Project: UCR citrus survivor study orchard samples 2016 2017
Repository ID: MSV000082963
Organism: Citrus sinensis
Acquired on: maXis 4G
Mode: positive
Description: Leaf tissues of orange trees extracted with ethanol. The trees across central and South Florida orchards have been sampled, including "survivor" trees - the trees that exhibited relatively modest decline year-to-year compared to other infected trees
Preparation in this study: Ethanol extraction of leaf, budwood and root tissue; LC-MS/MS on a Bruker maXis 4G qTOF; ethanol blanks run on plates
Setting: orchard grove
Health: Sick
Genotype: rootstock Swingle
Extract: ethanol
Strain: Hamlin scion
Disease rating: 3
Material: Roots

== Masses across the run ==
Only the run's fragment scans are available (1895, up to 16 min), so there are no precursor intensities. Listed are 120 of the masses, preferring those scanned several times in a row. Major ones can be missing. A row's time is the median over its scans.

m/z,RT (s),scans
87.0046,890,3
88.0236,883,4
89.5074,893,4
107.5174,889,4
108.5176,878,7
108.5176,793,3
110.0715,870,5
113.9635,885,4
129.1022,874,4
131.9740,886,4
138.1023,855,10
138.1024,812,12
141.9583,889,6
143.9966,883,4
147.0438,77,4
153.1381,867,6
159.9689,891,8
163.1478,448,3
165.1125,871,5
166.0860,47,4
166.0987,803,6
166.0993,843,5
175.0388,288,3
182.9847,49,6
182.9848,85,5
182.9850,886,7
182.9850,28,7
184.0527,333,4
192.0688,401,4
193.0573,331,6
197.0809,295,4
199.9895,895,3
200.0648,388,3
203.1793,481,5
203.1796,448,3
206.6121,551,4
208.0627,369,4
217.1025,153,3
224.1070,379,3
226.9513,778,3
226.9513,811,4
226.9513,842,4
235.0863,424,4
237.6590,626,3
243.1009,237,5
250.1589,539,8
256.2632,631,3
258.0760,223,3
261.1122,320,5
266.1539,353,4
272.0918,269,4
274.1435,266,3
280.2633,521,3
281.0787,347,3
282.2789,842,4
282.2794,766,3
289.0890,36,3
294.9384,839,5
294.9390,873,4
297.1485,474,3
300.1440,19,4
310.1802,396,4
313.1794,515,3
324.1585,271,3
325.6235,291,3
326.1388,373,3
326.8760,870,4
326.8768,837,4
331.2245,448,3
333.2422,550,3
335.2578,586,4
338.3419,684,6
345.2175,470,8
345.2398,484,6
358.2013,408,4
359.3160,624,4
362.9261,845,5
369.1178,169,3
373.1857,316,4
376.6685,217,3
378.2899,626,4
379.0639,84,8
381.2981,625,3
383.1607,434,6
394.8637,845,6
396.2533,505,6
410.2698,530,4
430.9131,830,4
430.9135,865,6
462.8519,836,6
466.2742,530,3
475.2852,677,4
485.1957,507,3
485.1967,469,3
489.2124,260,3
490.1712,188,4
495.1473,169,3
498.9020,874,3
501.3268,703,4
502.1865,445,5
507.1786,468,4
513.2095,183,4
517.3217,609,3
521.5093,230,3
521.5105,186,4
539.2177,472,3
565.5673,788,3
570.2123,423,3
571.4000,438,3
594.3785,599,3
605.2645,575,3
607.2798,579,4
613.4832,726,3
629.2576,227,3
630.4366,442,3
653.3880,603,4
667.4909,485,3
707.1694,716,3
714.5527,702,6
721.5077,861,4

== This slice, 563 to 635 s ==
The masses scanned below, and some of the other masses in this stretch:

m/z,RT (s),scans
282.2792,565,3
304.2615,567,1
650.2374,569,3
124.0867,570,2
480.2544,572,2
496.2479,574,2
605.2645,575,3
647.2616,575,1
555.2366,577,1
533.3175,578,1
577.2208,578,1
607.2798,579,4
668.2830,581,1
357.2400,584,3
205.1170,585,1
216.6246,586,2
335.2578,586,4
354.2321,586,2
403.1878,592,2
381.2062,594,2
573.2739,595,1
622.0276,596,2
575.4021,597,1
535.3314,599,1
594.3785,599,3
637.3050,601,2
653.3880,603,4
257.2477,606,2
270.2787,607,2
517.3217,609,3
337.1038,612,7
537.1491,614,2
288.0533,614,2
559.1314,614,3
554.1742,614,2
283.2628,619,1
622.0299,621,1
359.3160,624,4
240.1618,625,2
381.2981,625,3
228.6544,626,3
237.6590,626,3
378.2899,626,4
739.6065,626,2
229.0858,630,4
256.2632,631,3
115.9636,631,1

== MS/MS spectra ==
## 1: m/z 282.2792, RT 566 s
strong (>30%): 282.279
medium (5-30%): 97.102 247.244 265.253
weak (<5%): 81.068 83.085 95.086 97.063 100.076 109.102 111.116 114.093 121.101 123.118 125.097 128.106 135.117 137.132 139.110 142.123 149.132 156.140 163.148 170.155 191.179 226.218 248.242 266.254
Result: Likely formula C18H35NO ([M+H]+, ion C18H36NO+). (p = 0.84). Class: Fatty Acyls.
Peak assignments:
  83.085 C6H11+
  95.086 C7H11+
  97.102 C7H13+
  100.076 C5H10NO+
  109.102 C8H13+
  111.116 C8H15+
  121.101 C9H13+
  123.118 C9H15+
  125.097 C8H13O+
  128.106 C7H14NO+
  135.117 C10H15+
  137.132 C10H17+
  139.110 C9H15O+
  142.123 C8H16NO+
  149.132 C11H17+
  170.155 C10H20NO+
  226.218 C14H28NO+ loss of C4H8
  247.244 C18H31+ loss of H2O + NH3
  265.253 C18H33O+ loss of NH3
  282.279 C18H36NO+ (precursor)

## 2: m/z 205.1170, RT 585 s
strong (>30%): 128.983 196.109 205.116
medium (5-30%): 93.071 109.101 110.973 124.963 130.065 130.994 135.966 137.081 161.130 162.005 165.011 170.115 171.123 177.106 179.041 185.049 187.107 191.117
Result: Mass differences fit H2O to 187.107.

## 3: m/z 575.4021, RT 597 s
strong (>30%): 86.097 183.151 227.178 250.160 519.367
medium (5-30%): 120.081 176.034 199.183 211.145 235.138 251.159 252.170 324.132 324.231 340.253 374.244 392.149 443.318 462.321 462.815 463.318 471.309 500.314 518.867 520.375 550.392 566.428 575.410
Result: Low-mass fragments fit 120.081 C8H10N+, 86.097 C5H12N+. Commonly read as 86.097 (leucine or isoleucine immonium), though other structures fit.

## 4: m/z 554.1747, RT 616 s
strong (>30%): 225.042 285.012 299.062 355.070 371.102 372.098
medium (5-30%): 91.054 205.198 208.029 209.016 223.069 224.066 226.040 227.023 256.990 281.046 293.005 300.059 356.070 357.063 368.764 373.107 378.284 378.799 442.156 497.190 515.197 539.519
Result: Likely siloxane background ion. This scan alone may not settle the call. (p = 0.93)

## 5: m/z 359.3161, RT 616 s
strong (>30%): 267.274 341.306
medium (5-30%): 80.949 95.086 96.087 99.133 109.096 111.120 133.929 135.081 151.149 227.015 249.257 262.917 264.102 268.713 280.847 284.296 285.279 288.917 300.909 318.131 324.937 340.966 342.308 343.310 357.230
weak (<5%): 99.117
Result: Likely formula C21H42O4 ([M+H]+, ion C21H43O4+). (p = 0.93). Class: Glycerolipids.
Peak assignments:
  95.086 C7H11+
  99.117 C7H15+
  135.081 C9H11O+
  151.149 C11H19+
  249.257 C18H33+
  285.279 C18H37O2+ loss of C3H6O2
  341.306 C21H41O3+ loss of H2O

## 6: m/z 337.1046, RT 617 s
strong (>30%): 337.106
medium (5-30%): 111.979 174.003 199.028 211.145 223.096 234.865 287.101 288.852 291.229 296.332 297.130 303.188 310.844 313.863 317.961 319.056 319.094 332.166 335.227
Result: Ion formula probably C18H18NaO5+. This scan alone may not settle the call.

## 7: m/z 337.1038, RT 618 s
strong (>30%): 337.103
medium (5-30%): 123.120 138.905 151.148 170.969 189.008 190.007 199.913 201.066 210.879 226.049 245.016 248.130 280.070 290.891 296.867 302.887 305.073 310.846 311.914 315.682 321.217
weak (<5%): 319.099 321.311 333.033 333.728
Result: Ion formula probably C18H18NaO5+. This scan alone may not settle the call.

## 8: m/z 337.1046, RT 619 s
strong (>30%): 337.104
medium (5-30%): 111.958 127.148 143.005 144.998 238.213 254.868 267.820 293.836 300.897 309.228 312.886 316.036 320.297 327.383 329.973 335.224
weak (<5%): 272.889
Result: Ion formula probably C18H18NaO5+. This scan alone may not settle the call.

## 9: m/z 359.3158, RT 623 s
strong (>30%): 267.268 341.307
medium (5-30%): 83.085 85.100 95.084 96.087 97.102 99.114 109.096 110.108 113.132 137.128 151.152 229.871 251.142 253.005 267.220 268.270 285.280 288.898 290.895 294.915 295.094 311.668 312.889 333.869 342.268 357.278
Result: Likely formula C21H42O4 ([M+H]+, ion C21H43O4+). (p = 0.87). Class: Glycerolipids.
Peak assignments:
  83.085 C6H11+
  85.100 C6H13+
  97.102 C7H13+
  113.132 C8H17+
  267.268 C18H35O+ loss of C3H8O3
  285.280 C18H37O2+ loss of C3H6O2
  341.307 C21H41O3+ loss of H2O

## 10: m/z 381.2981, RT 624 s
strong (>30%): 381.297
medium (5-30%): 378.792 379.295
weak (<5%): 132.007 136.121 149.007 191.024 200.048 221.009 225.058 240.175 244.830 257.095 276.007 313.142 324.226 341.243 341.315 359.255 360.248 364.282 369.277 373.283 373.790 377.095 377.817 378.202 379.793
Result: Comes out with scan 5, and the two masses fit one molecule, C21H42O4, as [M+H]+ there and [M+Na]+ here. That would make the ion C21H42NaO4+.

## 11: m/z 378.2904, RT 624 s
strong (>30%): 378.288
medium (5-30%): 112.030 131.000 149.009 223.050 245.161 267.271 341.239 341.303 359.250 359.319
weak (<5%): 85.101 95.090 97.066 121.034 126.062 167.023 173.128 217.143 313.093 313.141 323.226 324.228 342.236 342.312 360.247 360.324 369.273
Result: Mass differences fit HCl to 342.312. Low-mass fragments fit 97.066 C6H9O+, 85.101 C6H13+.

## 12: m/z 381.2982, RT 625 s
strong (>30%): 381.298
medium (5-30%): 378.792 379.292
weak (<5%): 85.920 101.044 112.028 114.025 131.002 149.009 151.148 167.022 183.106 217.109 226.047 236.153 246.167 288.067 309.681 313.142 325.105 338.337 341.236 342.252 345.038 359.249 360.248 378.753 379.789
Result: Comes out with scan 5, and the two masses fit one molecule, C21H42O4, as [M+H]+ there and [M+Na]+ here. That would make the ion C21H42NaO4+.

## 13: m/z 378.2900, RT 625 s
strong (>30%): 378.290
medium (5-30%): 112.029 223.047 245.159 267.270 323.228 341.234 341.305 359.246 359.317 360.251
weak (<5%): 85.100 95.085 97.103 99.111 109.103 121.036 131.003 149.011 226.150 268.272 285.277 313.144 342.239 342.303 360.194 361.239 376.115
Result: Low-mass fragments fit 95.085 C7H11+, 85.100 C6H13+.

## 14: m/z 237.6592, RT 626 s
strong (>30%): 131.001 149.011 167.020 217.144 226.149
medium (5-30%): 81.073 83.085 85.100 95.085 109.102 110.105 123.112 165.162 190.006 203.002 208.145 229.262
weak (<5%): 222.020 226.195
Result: Not annotated.

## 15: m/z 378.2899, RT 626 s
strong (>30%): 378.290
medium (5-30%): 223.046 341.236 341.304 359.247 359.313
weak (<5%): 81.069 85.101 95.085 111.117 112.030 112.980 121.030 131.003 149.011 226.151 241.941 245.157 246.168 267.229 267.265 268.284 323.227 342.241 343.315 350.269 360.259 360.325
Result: Low-mass fragments fit 111.117 C8H15+, 85.101 C6H13+.

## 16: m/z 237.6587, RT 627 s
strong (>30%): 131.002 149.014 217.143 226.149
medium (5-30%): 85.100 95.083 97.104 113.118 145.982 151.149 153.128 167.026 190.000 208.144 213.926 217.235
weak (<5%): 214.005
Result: Unknown.

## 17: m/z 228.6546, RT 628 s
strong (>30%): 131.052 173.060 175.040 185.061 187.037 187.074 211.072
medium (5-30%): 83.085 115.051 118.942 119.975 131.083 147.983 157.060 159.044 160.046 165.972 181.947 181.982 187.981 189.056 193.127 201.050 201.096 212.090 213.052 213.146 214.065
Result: No annotation.

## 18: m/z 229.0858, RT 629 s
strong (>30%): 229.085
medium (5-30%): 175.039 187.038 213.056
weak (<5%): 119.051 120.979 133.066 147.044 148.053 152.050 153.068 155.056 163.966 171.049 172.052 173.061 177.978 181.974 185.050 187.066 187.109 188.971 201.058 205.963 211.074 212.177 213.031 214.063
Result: Likely formula C14H12O3 ([M+H]+, ion C14H13O3+). (p = 0.86). Class: Coumarins and derivatives.
Structure candidates, most likely first:
  0.18 Marmesin, CC(C)(O)C1Cc2cc3ccc(=O)oc3cc2O1 as [M+H-H2O]+
  0.06 angenomalin, C=C(C)C1Cc2c(ccc3ccc(=O)oc23)O1 as [M+H]+
  0.76 other
Peak assignments:
  147.044 C9H7O2+ loss of C5H6O
  153.068 C12H9+ loss of C2H4O3
  175.039 C10H7O3+ loss of C4H6
  187.038 C11H7O3+ loss of C3H6
  211.074 C14H11O2+ loss of H2O
  213.056 C13H9O3+ loss of CH4
  229.085 C14H13O3+ (precursor)

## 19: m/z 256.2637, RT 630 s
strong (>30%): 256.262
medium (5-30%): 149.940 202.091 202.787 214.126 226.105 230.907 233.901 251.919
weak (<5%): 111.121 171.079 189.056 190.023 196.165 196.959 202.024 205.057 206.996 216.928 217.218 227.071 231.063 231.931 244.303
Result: Ion formula probably C16H34NO+. This scan alone may not settle the call.

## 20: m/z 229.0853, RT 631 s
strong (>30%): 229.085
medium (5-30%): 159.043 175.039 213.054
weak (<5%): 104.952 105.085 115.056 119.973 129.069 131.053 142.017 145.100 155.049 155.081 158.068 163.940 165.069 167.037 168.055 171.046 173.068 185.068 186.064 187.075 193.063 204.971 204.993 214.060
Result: Likely formula C14H12O3 ([M+H]+, ion C14H13O3+). (p = 0.79). Class: Coumarins and derivatives.
Structure candidates, most likely first:
  0.07 angenomalin, C=C(C)C1Cc2c(ccc3ccc(=O)oc23)O1 as [M+H]+
  0.05 Seselin, CC1(C)C=Cc2c(ccc3ccc(=O)oc23)O1 as [M+H]+
  0.04 Marmesin, CC(C)(O)C1Cc2cc3ccc(=O)oc3cc2O1 as [M+H-H2O]+
  0.04 2-prop-1-en-2-yl-2,3-dihydrofuro[2,3-g]chromen-6-one, C=C(C)C1Cc2cc3oc(=O)ccc3cc2O1 as [M+H]+
  0.80 other
Peak assignments:
  129.069 C10H9+
  145.100 C11H13+ loss of C3O3
  155.049 C11H7O+ loss of C3H6O2
  159.043 C10H7O2+ loss of C4H6O
  165.069 C13H9+ loss of CH2O2 + H2O
  175.039 C10H7O3+ loss of C4H6
  187.075 C12H11O2+ loss of C2H2O
  193.063 C14H9O+ loss of 2 H2O
  213.054 C13H9O3+ loss of CH4
  229.085 C14H13O3+ (precursor)

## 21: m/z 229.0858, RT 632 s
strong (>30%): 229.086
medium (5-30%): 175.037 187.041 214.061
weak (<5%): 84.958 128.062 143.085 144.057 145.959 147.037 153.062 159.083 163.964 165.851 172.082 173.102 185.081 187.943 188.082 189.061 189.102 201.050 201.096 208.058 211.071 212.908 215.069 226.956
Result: The ion is C14H13O3+.

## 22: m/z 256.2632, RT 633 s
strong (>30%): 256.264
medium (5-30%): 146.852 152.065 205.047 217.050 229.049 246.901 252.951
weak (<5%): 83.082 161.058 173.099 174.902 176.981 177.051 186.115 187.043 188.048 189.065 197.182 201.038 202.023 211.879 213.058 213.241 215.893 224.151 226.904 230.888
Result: Ion formula probably C16H34NO+.

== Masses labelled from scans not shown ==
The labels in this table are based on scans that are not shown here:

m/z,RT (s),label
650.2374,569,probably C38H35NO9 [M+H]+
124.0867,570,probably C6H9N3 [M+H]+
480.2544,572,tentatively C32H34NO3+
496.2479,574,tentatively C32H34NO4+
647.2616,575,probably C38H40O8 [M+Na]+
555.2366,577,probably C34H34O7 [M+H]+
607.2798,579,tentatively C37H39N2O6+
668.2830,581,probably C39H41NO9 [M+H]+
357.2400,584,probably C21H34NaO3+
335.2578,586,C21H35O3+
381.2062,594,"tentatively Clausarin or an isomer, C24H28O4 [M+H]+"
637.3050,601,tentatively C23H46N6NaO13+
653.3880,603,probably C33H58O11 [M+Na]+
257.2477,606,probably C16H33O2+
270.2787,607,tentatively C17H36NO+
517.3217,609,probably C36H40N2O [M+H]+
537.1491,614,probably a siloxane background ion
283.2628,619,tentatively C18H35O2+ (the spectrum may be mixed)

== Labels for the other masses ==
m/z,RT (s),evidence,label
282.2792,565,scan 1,probably C18H35NO [M+H]+
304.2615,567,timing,probably [M+Na]+ of the molecule that gives 282.2792 (C18H35NO)
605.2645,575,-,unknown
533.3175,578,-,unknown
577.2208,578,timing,probably [M+Na]+ of the molecule that gives 555.2366 (C34H34O7)
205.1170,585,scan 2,unknown
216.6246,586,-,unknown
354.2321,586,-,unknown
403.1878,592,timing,probably [M+Na]+ of the molecule that gives 381.2062 (tentatively Clausarin or an isomer)
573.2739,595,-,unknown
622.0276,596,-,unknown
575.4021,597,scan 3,unknown
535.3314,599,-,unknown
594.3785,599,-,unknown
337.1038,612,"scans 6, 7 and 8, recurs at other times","tentatively C18H18NaO5+ (perhaps background, or a peak's tail)"
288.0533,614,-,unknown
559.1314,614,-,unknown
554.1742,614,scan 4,probably a siloxane background ion
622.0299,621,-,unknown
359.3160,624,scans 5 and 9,probably C21H42O4 [M+H]+
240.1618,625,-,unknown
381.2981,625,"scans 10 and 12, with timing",probably [M+Na]+ of the molecule that gives 359.3160 (C21H42O4)
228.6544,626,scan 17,unknown
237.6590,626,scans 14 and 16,unknown
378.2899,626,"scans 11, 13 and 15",unknown
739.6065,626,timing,probably [2M+Na]+ of the molecule that gives 359.3160 (C21H42O4)
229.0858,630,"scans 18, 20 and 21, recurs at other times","probably C14H12O3 [M+H]+ (perhaps background, or a peak's tail)"
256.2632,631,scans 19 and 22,tentatively C16H34NO+
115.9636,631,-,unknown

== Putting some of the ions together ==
- At 565 s, 2 masses probably come from one molecule, C18H35NO: 282.2792 [M+H]+ and 304.2615 [M+Na]+.
- At 577 s, 2 masses probably come from one molecule, C34H34O7: 555.2366 [M+H]+ and 577.2208 [M+Na]+.
- At 594 s, 2 masses probably come from one molecule, tentatively Clausarin or an isomer (C24H28O4): 381.2062 [M+H]+ and 403.1878 [M+Na]+.
- At 624 s, 3 masses probably come from one molecule, C21H42O4: 359.3160 [M+H]+, 381.2981 [M+Na]+ and 739.6065 [2M+Na]+.